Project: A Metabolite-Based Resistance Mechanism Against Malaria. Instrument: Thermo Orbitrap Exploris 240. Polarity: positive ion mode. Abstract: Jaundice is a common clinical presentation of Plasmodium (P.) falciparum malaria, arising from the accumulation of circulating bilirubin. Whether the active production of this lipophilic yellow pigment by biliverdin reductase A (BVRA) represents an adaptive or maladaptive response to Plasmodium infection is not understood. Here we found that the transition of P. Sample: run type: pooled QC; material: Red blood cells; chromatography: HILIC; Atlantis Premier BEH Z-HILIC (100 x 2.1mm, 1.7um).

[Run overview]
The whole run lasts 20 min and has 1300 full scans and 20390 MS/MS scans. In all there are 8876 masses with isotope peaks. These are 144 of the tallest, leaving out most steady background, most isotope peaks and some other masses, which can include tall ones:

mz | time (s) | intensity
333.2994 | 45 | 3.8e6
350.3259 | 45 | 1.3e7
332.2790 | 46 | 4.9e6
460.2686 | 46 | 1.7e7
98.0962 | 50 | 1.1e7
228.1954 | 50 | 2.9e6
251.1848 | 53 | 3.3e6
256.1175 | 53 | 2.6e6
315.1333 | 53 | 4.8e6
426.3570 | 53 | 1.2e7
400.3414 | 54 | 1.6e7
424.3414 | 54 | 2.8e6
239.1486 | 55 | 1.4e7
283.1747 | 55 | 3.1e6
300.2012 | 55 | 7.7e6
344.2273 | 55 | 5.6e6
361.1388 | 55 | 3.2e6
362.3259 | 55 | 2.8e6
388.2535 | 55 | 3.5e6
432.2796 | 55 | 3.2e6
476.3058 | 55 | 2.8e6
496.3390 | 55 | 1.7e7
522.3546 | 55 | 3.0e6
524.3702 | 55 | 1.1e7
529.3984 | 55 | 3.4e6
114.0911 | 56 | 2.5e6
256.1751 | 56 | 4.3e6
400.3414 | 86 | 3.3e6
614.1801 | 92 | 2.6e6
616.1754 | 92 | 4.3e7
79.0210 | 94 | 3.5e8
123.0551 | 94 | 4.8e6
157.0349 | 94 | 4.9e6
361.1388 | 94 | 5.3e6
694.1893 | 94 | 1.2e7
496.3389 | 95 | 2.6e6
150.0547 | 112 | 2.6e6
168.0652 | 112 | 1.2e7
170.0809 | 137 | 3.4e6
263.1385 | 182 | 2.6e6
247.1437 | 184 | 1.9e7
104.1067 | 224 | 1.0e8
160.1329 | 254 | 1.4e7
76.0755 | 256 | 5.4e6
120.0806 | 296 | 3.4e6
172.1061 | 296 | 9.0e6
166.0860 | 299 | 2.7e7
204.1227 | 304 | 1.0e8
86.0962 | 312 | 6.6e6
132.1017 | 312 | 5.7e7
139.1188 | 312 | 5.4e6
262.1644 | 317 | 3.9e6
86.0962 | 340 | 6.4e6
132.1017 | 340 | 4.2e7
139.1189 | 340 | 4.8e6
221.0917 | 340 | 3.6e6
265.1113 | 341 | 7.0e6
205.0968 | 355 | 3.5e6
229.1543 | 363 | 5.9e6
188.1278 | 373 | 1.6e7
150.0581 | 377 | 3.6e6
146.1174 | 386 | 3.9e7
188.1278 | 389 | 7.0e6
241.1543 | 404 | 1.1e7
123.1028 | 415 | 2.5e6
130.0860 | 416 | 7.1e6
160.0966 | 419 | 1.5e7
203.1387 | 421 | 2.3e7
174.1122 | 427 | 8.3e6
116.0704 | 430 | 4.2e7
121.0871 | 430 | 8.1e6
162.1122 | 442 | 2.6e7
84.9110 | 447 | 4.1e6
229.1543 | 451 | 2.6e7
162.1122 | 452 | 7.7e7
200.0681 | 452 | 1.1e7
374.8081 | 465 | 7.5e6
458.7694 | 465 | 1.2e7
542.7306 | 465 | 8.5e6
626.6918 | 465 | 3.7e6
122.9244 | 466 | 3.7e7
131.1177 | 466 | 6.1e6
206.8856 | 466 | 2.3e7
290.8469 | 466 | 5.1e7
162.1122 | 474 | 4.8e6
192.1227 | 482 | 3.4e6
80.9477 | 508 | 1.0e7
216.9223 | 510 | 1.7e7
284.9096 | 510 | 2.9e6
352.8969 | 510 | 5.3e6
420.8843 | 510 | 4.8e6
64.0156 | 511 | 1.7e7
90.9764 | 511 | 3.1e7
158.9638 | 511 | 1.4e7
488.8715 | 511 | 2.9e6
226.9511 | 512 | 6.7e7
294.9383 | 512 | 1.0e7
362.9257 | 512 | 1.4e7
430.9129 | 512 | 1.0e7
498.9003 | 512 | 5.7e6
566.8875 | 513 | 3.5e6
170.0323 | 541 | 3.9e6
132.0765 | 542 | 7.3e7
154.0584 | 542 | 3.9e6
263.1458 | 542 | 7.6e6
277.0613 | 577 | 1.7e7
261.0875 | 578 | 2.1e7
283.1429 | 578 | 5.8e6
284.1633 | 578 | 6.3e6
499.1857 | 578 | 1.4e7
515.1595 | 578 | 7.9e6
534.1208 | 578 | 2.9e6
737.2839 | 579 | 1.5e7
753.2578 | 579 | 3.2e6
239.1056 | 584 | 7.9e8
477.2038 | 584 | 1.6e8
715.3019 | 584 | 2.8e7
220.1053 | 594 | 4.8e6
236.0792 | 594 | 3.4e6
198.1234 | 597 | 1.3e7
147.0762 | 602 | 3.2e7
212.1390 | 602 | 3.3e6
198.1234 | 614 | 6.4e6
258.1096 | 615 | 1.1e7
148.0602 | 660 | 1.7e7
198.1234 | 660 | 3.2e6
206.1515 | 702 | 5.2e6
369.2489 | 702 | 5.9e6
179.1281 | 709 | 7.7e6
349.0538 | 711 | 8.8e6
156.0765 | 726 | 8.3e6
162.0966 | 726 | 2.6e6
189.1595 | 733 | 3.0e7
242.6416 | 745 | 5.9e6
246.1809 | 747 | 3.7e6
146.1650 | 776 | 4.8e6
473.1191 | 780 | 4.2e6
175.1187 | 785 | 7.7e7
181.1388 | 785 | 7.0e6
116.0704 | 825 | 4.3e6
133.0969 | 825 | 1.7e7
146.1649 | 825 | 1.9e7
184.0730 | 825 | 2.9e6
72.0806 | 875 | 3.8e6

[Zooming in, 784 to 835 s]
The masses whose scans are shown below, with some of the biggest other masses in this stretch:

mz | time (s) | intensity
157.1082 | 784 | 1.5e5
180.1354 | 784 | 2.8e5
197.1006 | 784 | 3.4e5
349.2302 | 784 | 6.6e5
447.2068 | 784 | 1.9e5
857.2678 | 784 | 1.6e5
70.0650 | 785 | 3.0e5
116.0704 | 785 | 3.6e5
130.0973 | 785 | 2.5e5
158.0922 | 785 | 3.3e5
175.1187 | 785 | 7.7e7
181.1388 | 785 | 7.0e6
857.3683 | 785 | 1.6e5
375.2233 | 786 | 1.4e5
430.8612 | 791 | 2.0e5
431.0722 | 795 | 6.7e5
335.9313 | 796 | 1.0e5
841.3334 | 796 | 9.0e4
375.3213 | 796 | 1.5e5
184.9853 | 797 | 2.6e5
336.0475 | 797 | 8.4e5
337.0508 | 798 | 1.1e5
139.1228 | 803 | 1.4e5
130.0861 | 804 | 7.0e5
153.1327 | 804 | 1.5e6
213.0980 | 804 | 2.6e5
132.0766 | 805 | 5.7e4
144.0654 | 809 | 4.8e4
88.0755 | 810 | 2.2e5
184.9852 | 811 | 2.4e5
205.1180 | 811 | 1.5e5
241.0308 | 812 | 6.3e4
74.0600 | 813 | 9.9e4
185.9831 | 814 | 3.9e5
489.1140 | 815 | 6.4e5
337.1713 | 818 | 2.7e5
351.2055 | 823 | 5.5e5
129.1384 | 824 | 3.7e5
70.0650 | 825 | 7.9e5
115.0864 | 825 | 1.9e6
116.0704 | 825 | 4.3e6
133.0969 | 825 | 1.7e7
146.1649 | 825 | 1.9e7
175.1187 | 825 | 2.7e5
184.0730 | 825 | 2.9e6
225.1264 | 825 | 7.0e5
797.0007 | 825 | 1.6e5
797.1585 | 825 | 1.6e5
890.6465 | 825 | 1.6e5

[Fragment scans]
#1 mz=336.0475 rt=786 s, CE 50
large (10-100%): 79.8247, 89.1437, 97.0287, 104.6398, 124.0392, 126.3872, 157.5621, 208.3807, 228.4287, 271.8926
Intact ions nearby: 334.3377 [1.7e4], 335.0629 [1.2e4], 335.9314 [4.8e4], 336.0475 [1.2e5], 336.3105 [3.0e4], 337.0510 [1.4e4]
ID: [M+H]+ of C11H14NO9P: nicotinate mononucleotide, O=C([O-])c1ccc[n+](C2OC(COP(=O)(O)O)C(O)C2O)c1. Class: Pyrimidine nucleotides.
Candidates for C11H14NO9P [M+H]+, with the chance of each: 95% nicotinate mononucleotide, O=C([O-])c1ccc[n+](C2OC(COP(=O)(O)O)C(O)C2O)c1; 5% something else
Peak formulas, by exact mass: 97.0287 C5H5O2+; 124.0392 C6H6NO2+

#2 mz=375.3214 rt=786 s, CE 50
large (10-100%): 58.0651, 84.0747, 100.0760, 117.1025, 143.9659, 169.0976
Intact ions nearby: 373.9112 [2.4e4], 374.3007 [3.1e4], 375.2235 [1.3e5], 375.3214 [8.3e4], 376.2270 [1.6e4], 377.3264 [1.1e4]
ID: Tentative composition C20H43N2O4+. The spectrum may be mixed.
Peak formulas, by exact mass: 58.0651 C3H8N+; 100.0760 C5H10NO+; 117.1025 C5H13N2O+; 169.0976 C8H13N2O2+

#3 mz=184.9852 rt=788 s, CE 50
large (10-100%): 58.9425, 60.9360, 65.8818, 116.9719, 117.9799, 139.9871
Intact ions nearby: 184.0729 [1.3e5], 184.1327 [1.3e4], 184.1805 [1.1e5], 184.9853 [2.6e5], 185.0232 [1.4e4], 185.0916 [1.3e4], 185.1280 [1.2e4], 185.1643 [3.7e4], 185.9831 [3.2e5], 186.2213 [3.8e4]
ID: Reads as inorganic or metal-containing ion.

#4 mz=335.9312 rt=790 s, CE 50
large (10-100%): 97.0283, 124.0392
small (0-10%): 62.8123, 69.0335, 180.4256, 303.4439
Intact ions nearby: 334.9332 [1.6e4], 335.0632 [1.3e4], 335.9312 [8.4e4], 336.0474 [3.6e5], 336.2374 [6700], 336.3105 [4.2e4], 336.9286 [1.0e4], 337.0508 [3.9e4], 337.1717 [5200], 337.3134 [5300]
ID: Reads as inorganic or metal-containing ion. This scan alone may not settle the call. The spectrum may be mixed.

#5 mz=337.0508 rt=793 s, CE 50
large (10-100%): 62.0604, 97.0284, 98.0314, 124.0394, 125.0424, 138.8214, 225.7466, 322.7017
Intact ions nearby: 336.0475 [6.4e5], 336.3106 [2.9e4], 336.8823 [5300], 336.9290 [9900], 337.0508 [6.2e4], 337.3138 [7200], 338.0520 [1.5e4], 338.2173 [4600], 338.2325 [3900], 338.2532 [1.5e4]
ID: Tentative composition C11H15NO9P+. What was isolated is the M+1 isotope of that ion.

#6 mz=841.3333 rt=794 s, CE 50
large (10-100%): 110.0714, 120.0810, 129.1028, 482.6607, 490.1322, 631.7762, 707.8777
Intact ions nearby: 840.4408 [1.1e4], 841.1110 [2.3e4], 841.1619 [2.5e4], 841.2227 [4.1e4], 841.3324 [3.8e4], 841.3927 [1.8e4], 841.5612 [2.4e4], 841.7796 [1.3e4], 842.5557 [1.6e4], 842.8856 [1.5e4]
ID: Low-mass fragments fit 120.0810 C8H10N+, 110.0714 C5H8N3+. Often a marker: 120.0810 (phenylalanine immonium), 110.0714 (histidine immonium); isomers are possible. The spectrum may be mixed.

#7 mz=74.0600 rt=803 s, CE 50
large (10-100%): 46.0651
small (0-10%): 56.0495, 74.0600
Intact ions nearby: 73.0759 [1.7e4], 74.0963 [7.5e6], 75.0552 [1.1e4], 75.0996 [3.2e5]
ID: Tentatively Dimethylformamide, CN(C)C=O (C3H7NO, [M+H]+). The spectrum may be mixed.
Candidates for C3H7NO [M+H]+, with the chance of each: 53% Dimethylformamide, CN(C)C=O; 13% N-Methylacetamide, CNC(C)=O; 4% Aminoacetone, CC(=O)CN; 3% Propanamide, CCC(N)=O; 27% something else
Peak formulas, by exact mass: 46.0651 C2H8N+; 56.0495 C3H6N+; 74.0600 C3H8NO+ (precursor)

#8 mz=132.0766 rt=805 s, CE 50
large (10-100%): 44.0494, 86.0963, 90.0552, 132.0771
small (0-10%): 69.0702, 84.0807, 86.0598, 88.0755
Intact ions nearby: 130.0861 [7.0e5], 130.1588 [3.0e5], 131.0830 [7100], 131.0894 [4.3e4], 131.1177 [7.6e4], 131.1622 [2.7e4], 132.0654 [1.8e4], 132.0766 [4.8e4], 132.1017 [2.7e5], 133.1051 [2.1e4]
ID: The ion is C4H10N3O2+. Some main peaks are unassigned, so the spectrum may be mixed. The spectrum may be mixed.

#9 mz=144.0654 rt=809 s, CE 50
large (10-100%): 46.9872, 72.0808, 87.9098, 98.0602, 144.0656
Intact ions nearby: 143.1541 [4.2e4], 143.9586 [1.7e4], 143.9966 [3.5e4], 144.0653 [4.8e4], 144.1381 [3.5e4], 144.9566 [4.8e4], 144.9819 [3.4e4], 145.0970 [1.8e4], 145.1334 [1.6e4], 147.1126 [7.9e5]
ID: Ion C6H10NO3+, likely [M+H]+ of C6H9NO3; structure open. The spectrum may be mixed.
Candidates for C6H9NO3 [M+H]+, with the chance of each: 38% Trimethadione, CN1C(=O)OC(C)(C)C1=O; 62% something else
Peak formulas, by exact mass: 72.0808 C4H10N+; 98.0602 C5H8NO+; 144.0656 C6H10NO3+ (precursor)

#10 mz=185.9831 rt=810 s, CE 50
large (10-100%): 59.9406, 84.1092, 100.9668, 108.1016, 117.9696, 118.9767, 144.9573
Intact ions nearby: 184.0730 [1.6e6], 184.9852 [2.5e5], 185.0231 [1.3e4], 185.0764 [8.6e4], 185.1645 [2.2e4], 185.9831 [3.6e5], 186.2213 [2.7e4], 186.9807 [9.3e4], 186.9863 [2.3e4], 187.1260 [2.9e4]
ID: Reads as inorganic or metal-containing ion.

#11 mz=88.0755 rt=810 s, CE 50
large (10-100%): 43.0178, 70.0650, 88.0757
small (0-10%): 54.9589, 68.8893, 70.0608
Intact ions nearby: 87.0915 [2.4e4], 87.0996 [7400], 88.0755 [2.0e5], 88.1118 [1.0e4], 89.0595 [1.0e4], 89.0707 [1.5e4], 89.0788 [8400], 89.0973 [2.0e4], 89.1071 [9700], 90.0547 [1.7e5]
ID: Ion C4H10NO+, likely [M+H]+ of C4H9NO; structure open.
Candidates for C4H9NO [M+H]+, with the chance of each: 17% 2-(1-Aziridinyl)ethanol, OCCN1CC1; 6% 3-aminobut-3-en-2-ol, C=C(N)C(C)O; 5% (1-methylaziridin-2-yl)methanol, CN1CC1CO; 72% something else
Peak formulas, by exact mass: 43.0178 C2H3O+; 70.0650 C4H8N+; 88.0757 C4H10NO+ (precursor)

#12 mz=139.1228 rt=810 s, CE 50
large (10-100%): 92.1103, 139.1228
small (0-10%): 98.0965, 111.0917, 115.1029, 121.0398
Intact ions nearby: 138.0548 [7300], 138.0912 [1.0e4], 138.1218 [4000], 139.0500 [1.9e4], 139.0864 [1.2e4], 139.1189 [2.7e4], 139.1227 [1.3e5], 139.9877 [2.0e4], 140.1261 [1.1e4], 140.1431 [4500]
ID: The ion is C8H15N2+.

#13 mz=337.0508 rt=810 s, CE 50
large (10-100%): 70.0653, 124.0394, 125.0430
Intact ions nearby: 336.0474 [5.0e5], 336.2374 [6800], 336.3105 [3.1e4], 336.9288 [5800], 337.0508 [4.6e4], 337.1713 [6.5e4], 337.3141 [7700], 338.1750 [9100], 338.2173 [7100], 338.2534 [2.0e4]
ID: [M+H]+ of C11H14NO9P, probably nicotinate mononucleotide, O=C([O-])c1ccc[n+](C2OC(COP(=O)(O)O)C(O)C2O)c1. What was isolated is the M+1 isotope of that ion. The spectrum may be mixed.

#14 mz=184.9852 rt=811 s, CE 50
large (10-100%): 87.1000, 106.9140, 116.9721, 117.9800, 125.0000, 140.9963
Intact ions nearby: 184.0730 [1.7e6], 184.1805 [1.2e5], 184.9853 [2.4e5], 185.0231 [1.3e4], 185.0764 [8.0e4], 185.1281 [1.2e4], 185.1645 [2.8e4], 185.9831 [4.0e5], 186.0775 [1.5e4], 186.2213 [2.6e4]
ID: Reads as inorganic or metal-containing ion. This scan alone may not settle the call.

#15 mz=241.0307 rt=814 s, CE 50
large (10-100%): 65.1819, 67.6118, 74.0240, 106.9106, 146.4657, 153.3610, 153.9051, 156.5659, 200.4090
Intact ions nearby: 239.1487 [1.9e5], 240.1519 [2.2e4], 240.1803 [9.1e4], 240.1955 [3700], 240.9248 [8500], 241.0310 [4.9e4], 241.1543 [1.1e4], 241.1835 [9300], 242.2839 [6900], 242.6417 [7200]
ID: [M+H]+ of C6H12N2O4S2, probably Cystine, NC(CSSCC(N)C(=O)O)C(=O)O. Some main peaks are unassigned, so the spectrum may be mixed.

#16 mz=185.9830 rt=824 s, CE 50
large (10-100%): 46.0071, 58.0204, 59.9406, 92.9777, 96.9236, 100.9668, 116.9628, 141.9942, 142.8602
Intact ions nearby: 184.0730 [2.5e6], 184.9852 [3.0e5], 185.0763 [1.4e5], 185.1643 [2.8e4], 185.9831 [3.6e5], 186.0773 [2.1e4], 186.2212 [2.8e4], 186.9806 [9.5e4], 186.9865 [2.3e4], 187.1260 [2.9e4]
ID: Reads as inorganic or metal-containing ion.

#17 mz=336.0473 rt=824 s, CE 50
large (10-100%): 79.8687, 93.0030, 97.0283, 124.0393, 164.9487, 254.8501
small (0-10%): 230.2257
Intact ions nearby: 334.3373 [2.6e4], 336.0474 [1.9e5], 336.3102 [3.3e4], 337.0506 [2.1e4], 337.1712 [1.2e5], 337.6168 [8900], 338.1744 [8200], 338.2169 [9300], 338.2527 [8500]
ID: [M+H]+ of C11H14NO9P, probably nicotinate mononucleotide, O=C([O-])c1ccc[n+](C2OC(COP(=O)(O)O)C(O)C2O)c1.
Candidates for C11H14NO9P [M+H]+, with the chance of each: 81% nicotinate mononucleotide, O=C([O-])c1ccc[n+](C2OC(COP(=O)(O)O)C(O)C2O)c1; 19% something else
Peak formulas, by exact mass: 97.0283 C5H5O2+; 124.0393 C6H6NO2+

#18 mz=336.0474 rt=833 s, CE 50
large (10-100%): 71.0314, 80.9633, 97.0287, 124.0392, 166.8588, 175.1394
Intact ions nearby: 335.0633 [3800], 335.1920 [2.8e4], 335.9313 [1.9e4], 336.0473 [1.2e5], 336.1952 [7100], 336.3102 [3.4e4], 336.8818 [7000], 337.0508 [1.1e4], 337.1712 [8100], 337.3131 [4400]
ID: [M+H]+ of C11H14NO9P, probably nicotinate mononucleotide, O=C([O-])c1ccc[n+](C2OC(COP(=O)(O)O)C(O)C2O)c1.
Candidates for C11H14NO9P [M+H]+, with the chance of each: 82% nicotinate mononucleotide, O=C([O-])c1ccc[n+](C2OC(COP(=O)(O)O)C(O)C2O)c1; 18% something else
Peak formulas, by exact mass: 97.0287 C5H5O2+; 124.0392 C6H6NO2+

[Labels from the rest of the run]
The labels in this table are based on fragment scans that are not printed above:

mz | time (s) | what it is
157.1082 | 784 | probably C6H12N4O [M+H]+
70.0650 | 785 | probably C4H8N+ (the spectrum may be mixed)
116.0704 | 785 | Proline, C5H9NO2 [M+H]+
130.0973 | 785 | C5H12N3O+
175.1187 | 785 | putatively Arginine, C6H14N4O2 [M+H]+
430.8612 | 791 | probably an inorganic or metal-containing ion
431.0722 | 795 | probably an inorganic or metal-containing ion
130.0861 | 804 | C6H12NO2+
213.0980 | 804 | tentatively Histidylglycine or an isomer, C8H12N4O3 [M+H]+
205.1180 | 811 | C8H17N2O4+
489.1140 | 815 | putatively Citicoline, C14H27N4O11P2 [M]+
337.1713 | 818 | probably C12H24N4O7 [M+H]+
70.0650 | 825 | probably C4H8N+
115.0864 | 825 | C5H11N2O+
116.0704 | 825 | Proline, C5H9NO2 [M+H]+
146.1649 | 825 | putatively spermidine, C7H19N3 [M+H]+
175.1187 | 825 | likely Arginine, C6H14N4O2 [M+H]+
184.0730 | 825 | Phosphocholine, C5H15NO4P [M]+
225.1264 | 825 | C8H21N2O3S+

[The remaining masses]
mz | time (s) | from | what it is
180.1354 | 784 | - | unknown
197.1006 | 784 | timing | probably [M+Na]+ of the molecule that gives 175.1187 (putatively Arginine)
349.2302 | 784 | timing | probably [2M+H]+ of the molecule that gives 175.1187 (putatively Arginine)
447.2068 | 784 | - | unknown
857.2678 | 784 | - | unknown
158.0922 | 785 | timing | probably [M+H-NH3]+ of the molecule that gives 175.1187 (putatively Arginine)
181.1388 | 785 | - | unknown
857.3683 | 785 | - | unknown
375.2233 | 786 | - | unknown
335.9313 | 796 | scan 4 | probably an inorganic or metal-containing ion
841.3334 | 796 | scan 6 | unknown
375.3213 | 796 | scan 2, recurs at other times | tentatively C20H43N2O4+ (the spectrum may be mixed) (perhaps background, or a peak's tail)
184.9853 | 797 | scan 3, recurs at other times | probably an inorganic or metal-containing ion (perhaps background, or a peak's tail)
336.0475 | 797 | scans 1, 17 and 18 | nicotinate mononucleotide, C11H14NO9P [M+H]+
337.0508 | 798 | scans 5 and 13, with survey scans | probably an isotope peak of 336.0475
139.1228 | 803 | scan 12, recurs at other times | probably C8H15N2+ (perhaps background, or a peak's tail)
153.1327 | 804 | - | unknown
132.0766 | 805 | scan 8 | probably C4H10N3O2+ (the spectrum may be mixed)
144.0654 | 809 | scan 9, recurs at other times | probably C6H9NO3 [M+H]+ (the spectrum may be mixed) (perhaps background, or a peak's tail)
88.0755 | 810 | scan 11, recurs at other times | probably C4H9NO [M+H]+ (perhaps background, or a peak's tail)
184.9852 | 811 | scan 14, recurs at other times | probably an inorganic or metal-containing ion (perhaps background, or a peak's tail)
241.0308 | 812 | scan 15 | likely Cystine, C6H12N2O4S2 [M+H]+ (the spectrum may be mixed)
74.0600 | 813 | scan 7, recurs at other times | tentatively Dimethylformamide, C3H7NO [M+H]+ (the spectrum may be mixed), usually a lab contaminant (perhaps background, or a peak's tail)
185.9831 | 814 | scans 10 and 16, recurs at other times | probably an inorganic or metal-containing ion (perhaps background, or a peak's tail)
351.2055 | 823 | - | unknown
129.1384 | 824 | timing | probably [M+H-NH3]+ of the molecule that gives 146.1649 (putatively spermidine)
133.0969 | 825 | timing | probably [M+NH4]+ of the molecule that gives 116.0704 (Proline)
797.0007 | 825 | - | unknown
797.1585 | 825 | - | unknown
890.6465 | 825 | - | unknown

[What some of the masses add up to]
- At 785 s, 4 masses probably come from one molecule, putatively Arginine (C6H14N4O2): 175.1187 [M+H]+, 197.1006 [M+Na]+, 349.2302 [2M+H]+ and 158.0922 [M+H-NH3]+.
- At 825 s, 2 masses probably come from one molecule, putatively spermidine (C7H19N3): 146.1649 [M+H]+ and 129.1384 [M+H-NH3]+.
- At 825 s, 2 masses probably come from one molecule, Proline (C5H9NO2): 116.0704 [M+H]+ and 133.0969 [M+NH4]+.